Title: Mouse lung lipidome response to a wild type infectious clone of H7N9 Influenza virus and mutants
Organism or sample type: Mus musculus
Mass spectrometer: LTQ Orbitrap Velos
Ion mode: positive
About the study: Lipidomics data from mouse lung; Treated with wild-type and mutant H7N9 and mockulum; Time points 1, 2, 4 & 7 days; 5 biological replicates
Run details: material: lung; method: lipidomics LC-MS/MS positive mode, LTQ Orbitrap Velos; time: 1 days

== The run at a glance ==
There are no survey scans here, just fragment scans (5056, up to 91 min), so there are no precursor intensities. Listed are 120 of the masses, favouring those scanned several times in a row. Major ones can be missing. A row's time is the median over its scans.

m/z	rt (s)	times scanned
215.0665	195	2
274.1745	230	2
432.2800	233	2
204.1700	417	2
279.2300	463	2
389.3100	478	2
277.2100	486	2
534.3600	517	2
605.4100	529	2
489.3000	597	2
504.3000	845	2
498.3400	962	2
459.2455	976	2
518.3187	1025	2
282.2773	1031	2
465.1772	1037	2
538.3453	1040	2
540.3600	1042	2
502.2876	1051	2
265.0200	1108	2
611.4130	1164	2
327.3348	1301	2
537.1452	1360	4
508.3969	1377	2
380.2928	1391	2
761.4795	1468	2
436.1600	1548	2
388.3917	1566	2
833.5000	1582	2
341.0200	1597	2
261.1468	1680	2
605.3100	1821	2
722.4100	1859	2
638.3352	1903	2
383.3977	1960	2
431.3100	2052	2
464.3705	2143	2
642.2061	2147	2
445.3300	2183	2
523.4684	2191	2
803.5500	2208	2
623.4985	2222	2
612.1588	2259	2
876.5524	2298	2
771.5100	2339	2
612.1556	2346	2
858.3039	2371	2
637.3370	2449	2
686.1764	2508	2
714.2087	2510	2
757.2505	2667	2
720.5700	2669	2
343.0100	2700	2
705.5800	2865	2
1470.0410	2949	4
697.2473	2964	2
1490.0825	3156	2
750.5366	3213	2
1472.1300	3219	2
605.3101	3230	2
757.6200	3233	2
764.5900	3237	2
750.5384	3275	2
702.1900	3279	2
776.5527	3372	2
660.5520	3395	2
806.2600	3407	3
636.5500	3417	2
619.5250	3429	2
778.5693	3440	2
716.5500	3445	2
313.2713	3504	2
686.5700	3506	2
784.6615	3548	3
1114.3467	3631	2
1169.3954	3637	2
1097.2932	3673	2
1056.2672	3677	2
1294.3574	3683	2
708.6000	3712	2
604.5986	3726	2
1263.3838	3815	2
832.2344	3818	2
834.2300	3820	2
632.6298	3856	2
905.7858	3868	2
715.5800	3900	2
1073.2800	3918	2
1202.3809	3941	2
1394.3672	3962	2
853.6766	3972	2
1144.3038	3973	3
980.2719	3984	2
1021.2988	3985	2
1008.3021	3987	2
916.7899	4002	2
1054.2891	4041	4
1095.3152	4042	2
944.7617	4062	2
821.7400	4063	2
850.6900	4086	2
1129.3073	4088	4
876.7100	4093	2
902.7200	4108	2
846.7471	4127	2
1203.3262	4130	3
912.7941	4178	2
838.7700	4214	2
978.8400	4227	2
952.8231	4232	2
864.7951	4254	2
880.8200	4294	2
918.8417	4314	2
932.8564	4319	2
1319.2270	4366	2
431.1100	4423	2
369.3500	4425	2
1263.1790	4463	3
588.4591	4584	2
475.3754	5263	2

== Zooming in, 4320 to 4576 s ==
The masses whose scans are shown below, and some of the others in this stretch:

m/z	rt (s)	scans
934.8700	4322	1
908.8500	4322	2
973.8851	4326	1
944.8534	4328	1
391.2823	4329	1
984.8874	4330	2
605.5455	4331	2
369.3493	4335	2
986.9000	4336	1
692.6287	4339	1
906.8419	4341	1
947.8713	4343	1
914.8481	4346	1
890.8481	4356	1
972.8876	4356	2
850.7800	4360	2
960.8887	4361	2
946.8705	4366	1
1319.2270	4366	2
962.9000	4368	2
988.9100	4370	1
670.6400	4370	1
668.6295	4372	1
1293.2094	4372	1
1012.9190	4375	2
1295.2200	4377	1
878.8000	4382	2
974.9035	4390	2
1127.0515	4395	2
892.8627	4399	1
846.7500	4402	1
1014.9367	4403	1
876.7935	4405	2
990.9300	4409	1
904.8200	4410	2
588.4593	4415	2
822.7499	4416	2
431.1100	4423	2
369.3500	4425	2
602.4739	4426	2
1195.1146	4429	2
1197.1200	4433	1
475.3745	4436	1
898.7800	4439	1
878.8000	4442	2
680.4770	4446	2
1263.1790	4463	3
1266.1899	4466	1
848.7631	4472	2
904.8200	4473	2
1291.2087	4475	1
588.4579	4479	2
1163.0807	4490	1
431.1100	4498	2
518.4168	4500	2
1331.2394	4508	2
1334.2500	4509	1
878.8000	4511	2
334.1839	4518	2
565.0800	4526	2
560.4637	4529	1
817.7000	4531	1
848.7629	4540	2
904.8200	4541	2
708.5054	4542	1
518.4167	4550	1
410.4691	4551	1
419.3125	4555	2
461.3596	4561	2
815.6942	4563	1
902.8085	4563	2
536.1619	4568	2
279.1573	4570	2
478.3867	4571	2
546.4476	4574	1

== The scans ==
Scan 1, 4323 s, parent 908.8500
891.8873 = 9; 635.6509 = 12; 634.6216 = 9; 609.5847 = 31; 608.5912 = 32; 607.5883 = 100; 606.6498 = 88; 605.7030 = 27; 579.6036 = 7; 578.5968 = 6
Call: Tentative composition C57H112NO6+. What was isolated is the M+2 isotope of that ion.

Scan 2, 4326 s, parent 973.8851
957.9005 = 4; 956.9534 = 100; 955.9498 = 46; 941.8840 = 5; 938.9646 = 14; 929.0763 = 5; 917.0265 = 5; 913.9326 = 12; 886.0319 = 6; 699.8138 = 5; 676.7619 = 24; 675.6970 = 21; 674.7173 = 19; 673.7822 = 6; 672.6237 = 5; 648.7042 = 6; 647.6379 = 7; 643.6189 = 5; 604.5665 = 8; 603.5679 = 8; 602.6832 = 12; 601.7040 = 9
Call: Tentative composition C61H117N2O6+. Another ion of the same compound would help confirm this.

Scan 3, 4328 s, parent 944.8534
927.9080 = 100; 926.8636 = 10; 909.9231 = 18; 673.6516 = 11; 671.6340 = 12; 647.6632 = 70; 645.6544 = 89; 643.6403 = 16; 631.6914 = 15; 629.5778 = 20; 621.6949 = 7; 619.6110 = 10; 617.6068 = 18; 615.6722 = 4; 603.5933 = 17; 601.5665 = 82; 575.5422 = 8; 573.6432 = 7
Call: Tentative composition C60H114NO6+. A better scan would help confirm this.

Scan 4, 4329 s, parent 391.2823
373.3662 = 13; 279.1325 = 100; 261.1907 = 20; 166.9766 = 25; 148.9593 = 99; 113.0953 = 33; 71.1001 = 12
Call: Tentative composition C24H39O4+. A better scan would help confirm this. Some main peaks are unassigned, so the spectrum may be mixed.

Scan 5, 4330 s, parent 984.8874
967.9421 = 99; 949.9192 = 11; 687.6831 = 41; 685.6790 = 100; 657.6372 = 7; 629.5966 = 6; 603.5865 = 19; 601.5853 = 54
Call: Tentative composition C63H118NO6+. Some main peaks are unassigned, so the spectrum may be mixed.

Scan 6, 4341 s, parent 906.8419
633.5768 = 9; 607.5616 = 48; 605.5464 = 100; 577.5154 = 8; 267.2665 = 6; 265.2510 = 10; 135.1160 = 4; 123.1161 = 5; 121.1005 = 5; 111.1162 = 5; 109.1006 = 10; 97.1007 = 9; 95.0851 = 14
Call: Level 3: TG 54:1 | C57H108O6 | [M+NH4]+.
Peak assignments:
  95.0851 C7H11+
  97.1007 C7H13+
  109.1006 C8H13+
  111.1162 C8H15+
  121.1005 C9H13+
  123.1161 C9H15+
  135.1160 C10H15+
  265.2510 C18H33O+
  267.2665 C18H35O+
  577.5154 C37H69O4+
  605.5464 C39H73O4+
  607.5616 C39H75O4+
  633.5768 C41H77O4+

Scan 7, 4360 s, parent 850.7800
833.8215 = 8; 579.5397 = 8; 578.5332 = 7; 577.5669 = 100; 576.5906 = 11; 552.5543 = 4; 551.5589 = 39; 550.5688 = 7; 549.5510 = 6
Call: Tentative composition C53H104NO6+.

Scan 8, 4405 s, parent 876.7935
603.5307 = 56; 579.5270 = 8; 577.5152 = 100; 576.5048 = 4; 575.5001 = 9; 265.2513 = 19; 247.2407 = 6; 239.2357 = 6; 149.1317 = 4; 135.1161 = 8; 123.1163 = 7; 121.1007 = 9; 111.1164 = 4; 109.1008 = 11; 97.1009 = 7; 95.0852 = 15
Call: [M+NH4]+ of TG 52:2, C55H102O6 (rule-based lipid annotation). Sum composition; the individual chains are not resolved.
Peak assignments:
  95.0852 C7H11+
  97.1009 C7H13+
  109.1008 C8H13+
  111.1164 C8H15+
  121.1007 C9H13+
  123.1163 C9H15+
  135.1161 C10H15+
  149.1317 C11H17+
  239.2357 C16H31O+
  247.2407 C18H31+
  265.2513 C18H33O+
  575.5001 C37H67O4+
  577.5152 C37H69O4+
  603.5307 C39H71O4+

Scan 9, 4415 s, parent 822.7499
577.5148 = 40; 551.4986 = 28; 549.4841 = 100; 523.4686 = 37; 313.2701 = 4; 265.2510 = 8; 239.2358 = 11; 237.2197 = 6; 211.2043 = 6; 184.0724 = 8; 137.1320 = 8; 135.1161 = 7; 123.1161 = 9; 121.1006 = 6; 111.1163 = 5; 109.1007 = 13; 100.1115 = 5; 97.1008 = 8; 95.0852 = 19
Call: triacylglycerol; TG 48:1; C51H96O6; [M+NH4]+. Sum composition; the individual chains are not resolved.
Peak assignments:
  95.0852 C7H11+
  97.1008 C7H13+
  100.1115 C6H14N+
  109.1007 C8H13+
  111.1163 C8H15+
  121.1006 C9H13+
  123.1161 C9H15+
  135.1161 C10H15+
  137.1320 C10H17+
  211.2043 C14H27O+
  237.2197 C16H29O+
  239.2358 C16H31O+
  265.2510 C18H33O+
  523.4686 C33H63O4+
  549.4841 C35H65O4+
  551.4986 C35H67O4+
  577.5148 C37H69O4+

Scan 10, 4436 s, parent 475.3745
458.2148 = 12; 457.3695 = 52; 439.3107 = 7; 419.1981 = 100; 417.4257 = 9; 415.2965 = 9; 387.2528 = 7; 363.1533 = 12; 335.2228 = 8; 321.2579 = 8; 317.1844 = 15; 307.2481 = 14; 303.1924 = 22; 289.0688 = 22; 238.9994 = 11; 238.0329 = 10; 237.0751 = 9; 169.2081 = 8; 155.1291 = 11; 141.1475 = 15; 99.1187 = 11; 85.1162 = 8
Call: Tentative composition C30H51O4+. Some main peaks are unassigned, so the spectrum may be mixed.

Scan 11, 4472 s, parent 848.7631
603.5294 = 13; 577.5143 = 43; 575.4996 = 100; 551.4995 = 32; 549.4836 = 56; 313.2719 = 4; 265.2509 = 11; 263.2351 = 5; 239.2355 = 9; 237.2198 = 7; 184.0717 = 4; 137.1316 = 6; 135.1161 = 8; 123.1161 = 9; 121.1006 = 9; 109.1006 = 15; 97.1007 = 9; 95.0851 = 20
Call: [M+NH4]+ of TG 50:2, C53H98O6 (rule-based lipid annotation). Only the total of carbons and double bonds is known.
Peak assignments:
  95.0851 C7H11+
  97.1007 C7H13+
  109.1006 C8H13+
  121.1006 C9H13+
  123.1161 C9H15+
  135.1161 C10H15+
  137.1316 C10H17+
  237.2198 C16H29O+
  239.2355 C16H31O+
  263.2351 C18H31O+
  265.2509 C18H33O+
  313.2719 C19H37O3+
  549.4836 C35H65O4+
  551.4995 C35H67O4+
  575.4996 C37H67O4+
  577.5143 C37H69O4+
  603.5294 C39H71O4+

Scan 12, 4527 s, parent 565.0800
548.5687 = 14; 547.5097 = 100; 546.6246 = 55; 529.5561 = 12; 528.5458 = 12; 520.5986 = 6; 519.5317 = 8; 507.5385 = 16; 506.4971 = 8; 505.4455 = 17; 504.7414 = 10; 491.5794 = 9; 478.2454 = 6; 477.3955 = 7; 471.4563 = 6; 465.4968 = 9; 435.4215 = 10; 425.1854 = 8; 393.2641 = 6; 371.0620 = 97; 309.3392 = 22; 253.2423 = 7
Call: Tentative composition C16H27N2O16P2+.

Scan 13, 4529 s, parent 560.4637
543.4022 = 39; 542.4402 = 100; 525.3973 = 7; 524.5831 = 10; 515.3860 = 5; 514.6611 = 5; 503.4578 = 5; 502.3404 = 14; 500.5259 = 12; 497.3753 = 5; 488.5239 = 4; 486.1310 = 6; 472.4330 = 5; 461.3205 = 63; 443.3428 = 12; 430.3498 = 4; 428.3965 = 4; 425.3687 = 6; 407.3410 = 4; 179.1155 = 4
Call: Tentative composition C35H62NO4+. A better scan would help confirm this. Some main peaks are unassigned, so the spectrum may be mixed.

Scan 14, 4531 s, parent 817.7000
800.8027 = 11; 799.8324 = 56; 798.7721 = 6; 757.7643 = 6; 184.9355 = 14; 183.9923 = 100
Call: Tentative composition C47H96N2O6P+. What was isolated is the M+2 isotope of that ion.

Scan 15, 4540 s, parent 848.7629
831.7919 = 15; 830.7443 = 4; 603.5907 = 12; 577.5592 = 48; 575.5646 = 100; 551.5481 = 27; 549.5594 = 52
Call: Tentative composition C53H102NO6+.

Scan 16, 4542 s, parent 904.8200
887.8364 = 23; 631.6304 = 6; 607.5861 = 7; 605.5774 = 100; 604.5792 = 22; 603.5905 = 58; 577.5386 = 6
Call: Tentative composition C57H108NO6+. What was isolated is the M+2 isotope of that ion.

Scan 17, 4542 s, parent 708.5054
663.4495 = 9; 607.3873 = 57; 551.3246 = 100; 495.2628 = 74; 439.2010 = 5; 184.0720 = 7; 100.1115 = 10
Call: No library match. Ranked ion formulas (unconfirmed): C46H66N3O3+ 0.08. By mass alone: 100.1115 C6H14N+.

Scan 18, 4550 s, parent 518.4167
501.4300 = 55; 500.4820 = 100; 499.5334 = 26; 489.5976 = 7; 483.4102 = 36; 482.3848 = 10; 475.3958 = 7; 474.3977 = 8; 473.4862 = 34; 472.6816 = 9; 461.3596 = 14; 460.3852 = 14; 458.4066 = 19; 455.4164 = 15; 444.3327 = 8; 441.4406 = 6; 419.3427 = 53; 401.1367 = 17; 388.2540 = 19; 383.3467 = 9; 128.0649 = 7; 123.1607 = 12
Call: Tentative composition C32H56NO4+. A better scan would help confirm this. Some main peaks are unassigned, so the spectrum may be mixed.

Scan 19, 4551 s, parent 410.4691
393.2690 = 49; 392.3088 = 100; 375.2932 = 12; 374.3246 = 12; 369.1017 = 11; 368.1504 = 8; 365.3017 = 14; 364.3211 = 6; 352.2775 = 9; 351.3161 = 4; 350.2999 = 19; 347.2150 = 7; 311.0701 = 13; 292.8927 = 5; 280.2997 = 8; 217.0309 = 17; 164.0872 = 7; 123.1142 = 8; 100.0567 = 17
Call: Tentative composition C28H60N+.

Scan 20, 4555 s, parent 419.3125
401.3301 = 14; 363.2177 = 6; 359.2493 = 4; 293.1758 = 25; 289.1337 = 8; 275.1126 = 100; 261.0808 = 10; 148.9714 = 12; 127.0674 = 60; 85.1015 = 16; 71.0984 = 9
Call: Ion formula C26H43O4+; adduct and structure open. A better scan would help confirm this. Some main peaks are unassigned, so the spectrum may be mixed.

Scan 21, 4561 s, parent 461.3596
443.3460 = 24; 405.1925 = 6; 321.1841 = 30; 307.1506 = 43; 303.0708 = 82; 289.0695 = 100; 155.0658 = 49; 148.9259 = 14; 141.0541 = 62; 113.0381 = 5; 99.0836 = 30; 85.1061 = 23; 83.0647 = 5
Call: Ion formula C29H49O4+; adduct and structure open. A better scan would help confirm this. Some main peaks are unassigned, so the spectrum may be mixed.

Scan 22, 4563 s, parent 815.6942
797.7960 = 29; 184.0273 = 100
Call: Probably SM 42:1;O2, C47H95N2O6P, as [M+H]+.
Peak assignments:
  184.0273 C8H9O3P+•

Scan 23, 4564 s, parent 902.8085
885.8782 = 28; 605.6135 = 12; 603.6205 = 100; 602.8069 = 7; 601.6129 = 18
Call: Tentative composition C57H108NO6+.

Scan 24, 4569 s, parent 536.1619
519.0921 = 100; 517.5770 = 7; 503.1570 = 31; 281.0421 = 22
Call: Likely siloxane background ion. A better scan would help confirm this.

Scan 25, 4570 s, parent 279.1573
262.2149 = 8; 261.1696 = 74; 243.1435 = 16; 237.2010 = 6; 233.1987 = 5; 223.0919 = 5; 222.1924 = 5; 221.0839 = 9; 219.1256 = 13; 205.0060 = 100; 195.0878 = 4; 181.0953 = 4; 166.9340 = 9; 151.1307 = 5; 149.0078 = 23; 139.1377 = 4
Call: Ion formula C16H23O4+; adduct and structure open. A better scan would help confirm this. Some main peaks are unassigned, so the spectrum may be mixed.

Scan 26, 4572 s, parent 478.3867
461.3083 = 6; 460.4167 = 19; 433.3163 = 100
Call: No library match. Ranked ion formulas (unconfirmed): C29H52NO4+ 0.55. The first would be C29H51NO4 as [M+H]+.

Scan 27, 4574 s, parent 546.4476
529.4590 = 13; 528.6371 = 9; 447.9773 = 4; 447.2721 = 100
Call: Tentative composition C34H60NO4+. A better scan would help confirm this. Some main peaks are unassigned, so the spectrum may be mixed.

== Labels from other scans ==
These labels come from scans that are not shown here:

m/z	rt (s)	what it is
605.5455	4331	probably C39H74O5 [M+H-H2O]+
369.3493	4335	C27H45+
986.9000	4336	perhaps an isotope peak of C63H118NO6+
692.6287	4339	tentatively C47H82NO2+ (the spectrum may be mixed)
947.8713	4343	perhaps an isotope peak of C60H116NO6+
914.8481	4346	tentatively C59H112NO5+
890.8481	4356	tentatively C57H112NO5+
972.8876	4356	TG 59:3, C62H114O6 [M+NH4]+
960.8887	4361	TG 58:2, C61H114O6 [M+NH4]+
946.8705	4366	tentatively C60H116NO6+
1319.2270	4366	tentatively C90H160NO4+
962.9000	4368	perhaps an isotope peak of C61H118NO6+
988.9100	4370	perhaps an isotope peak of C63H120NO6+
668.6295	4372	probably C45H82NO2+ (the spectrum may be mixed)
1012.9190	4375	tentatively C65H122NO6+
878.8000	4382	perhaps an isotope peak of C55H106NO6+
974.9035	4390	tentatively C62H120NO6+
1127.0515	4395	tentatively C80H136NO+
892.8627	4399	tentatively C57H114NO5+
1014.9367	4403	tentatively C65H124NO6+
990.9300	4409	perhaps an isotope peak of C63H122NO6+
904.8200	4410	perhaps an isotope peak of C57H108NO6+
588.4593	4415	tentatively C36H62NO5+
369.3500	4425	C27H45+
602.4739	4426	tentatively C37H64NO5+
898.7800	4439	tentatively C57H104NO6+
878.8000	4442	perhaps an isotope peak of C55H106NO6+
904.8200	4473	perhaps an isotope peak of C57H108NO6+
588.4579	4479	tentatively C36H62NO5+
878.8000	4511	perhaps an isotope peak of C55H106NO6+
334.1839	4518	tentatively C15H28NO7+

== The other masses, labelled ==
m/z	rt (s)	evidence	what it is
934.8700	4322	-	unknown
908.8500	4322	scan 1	perhaps an isotope peak of C57H112NO6+
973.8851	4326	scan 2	tentatively C61H117N2O6+
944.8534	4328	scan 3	tentatively C60H114NO6+
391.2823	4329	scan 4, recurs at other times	tentatively C24H39O4+ (the spectrum may be mixed) (perhaps background, or a peak's tail)
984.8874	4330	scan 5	tentatively C63H118NO6+ (the spectrum may be mixed)
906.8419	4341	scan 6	TG 54:1, C57H108O6 [M+NH4]+
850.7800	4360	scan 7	tentatively C53H104NO6+
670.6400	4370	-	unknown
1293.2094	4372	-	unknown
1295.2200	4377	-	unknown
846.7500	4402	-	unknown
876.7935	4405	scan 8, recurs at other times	TG 52:2, C55H102O6 [M+NH4]+ (perhaps background, or a peak's tail)
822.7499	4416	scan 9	TG 48:1, C51H96O6 [M+NH4]+
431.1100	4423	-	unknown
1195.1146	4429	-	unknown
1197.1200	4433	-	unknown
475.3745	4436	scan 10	tentatively C30H51O4+ (the spectrum may be mixed)
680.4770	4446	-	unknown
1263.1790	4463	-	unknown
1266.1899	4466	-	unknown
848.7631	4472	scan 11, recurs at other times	TG 50:2, C53H98O6 [M+NH4]+ (perhaps background, or a peak's tail)
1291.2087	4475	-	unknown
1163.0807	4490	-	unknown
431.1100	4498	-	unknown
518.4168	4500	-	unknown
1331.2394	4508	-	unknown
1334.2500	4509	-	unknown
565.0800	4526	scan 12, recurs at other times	tentatively C16H27N2O16P2+ (perhaps background, or a peak's tail)
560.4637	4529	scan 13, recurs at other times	tentatively C35H62NO4+ (the spectrum may be mixed) (perhaps background, or a peak's tail)
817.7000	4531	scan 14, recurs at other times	perhaps an isotope peak of C47H96N2O6P+ (perhaps background, or a peak's tail)
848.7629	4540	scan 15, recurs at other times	tentatively C53H102NO6+ (perhaps background, or a peak's tail)
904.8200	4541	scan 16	perhaps an isotope peak of C57H108NO6+
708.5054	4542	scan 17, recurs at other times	unknown (perhaps background, or a peak's tail)
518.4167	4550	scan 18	tentatively C32H56NO4+ (the spectrum may be mixed)
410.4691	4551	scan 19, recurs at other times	tentatively C28H60N+ (perhaps background, or a peak's tail)
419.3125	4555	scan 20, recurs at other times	probably C26H43O4+ (the spectrum may be mixed) (perhaps background, or a peak's tail)
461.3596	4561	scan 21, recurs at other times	probably C29H49O4+ (the spectrum may be mixed) (perhaps background, or a peak's tail)
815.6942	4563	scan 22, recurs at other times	likely SM 42:1;O2, C47H95N2O6P [M+H]+ (perhaps background, or a peak's tail)
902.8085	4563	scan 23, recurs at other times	tentatively C57H108NO6+ (perhaps background, or a peak's tail)
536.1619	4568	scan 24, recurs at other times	probably a siloxane background ion (perhaps background, or a peak's tail)
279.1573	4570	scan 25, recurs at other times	probably C16H23O4+ (the spectrum may be mixed) (perhaps background, or a peak's tail)
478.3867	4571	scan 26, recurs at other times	unknown (perhaps background, or a peak's tail)
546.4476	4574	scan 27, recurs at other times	tentatively C34H60NO4+ (the spectrum may be mixed) (perhaps background, or a peak's tail)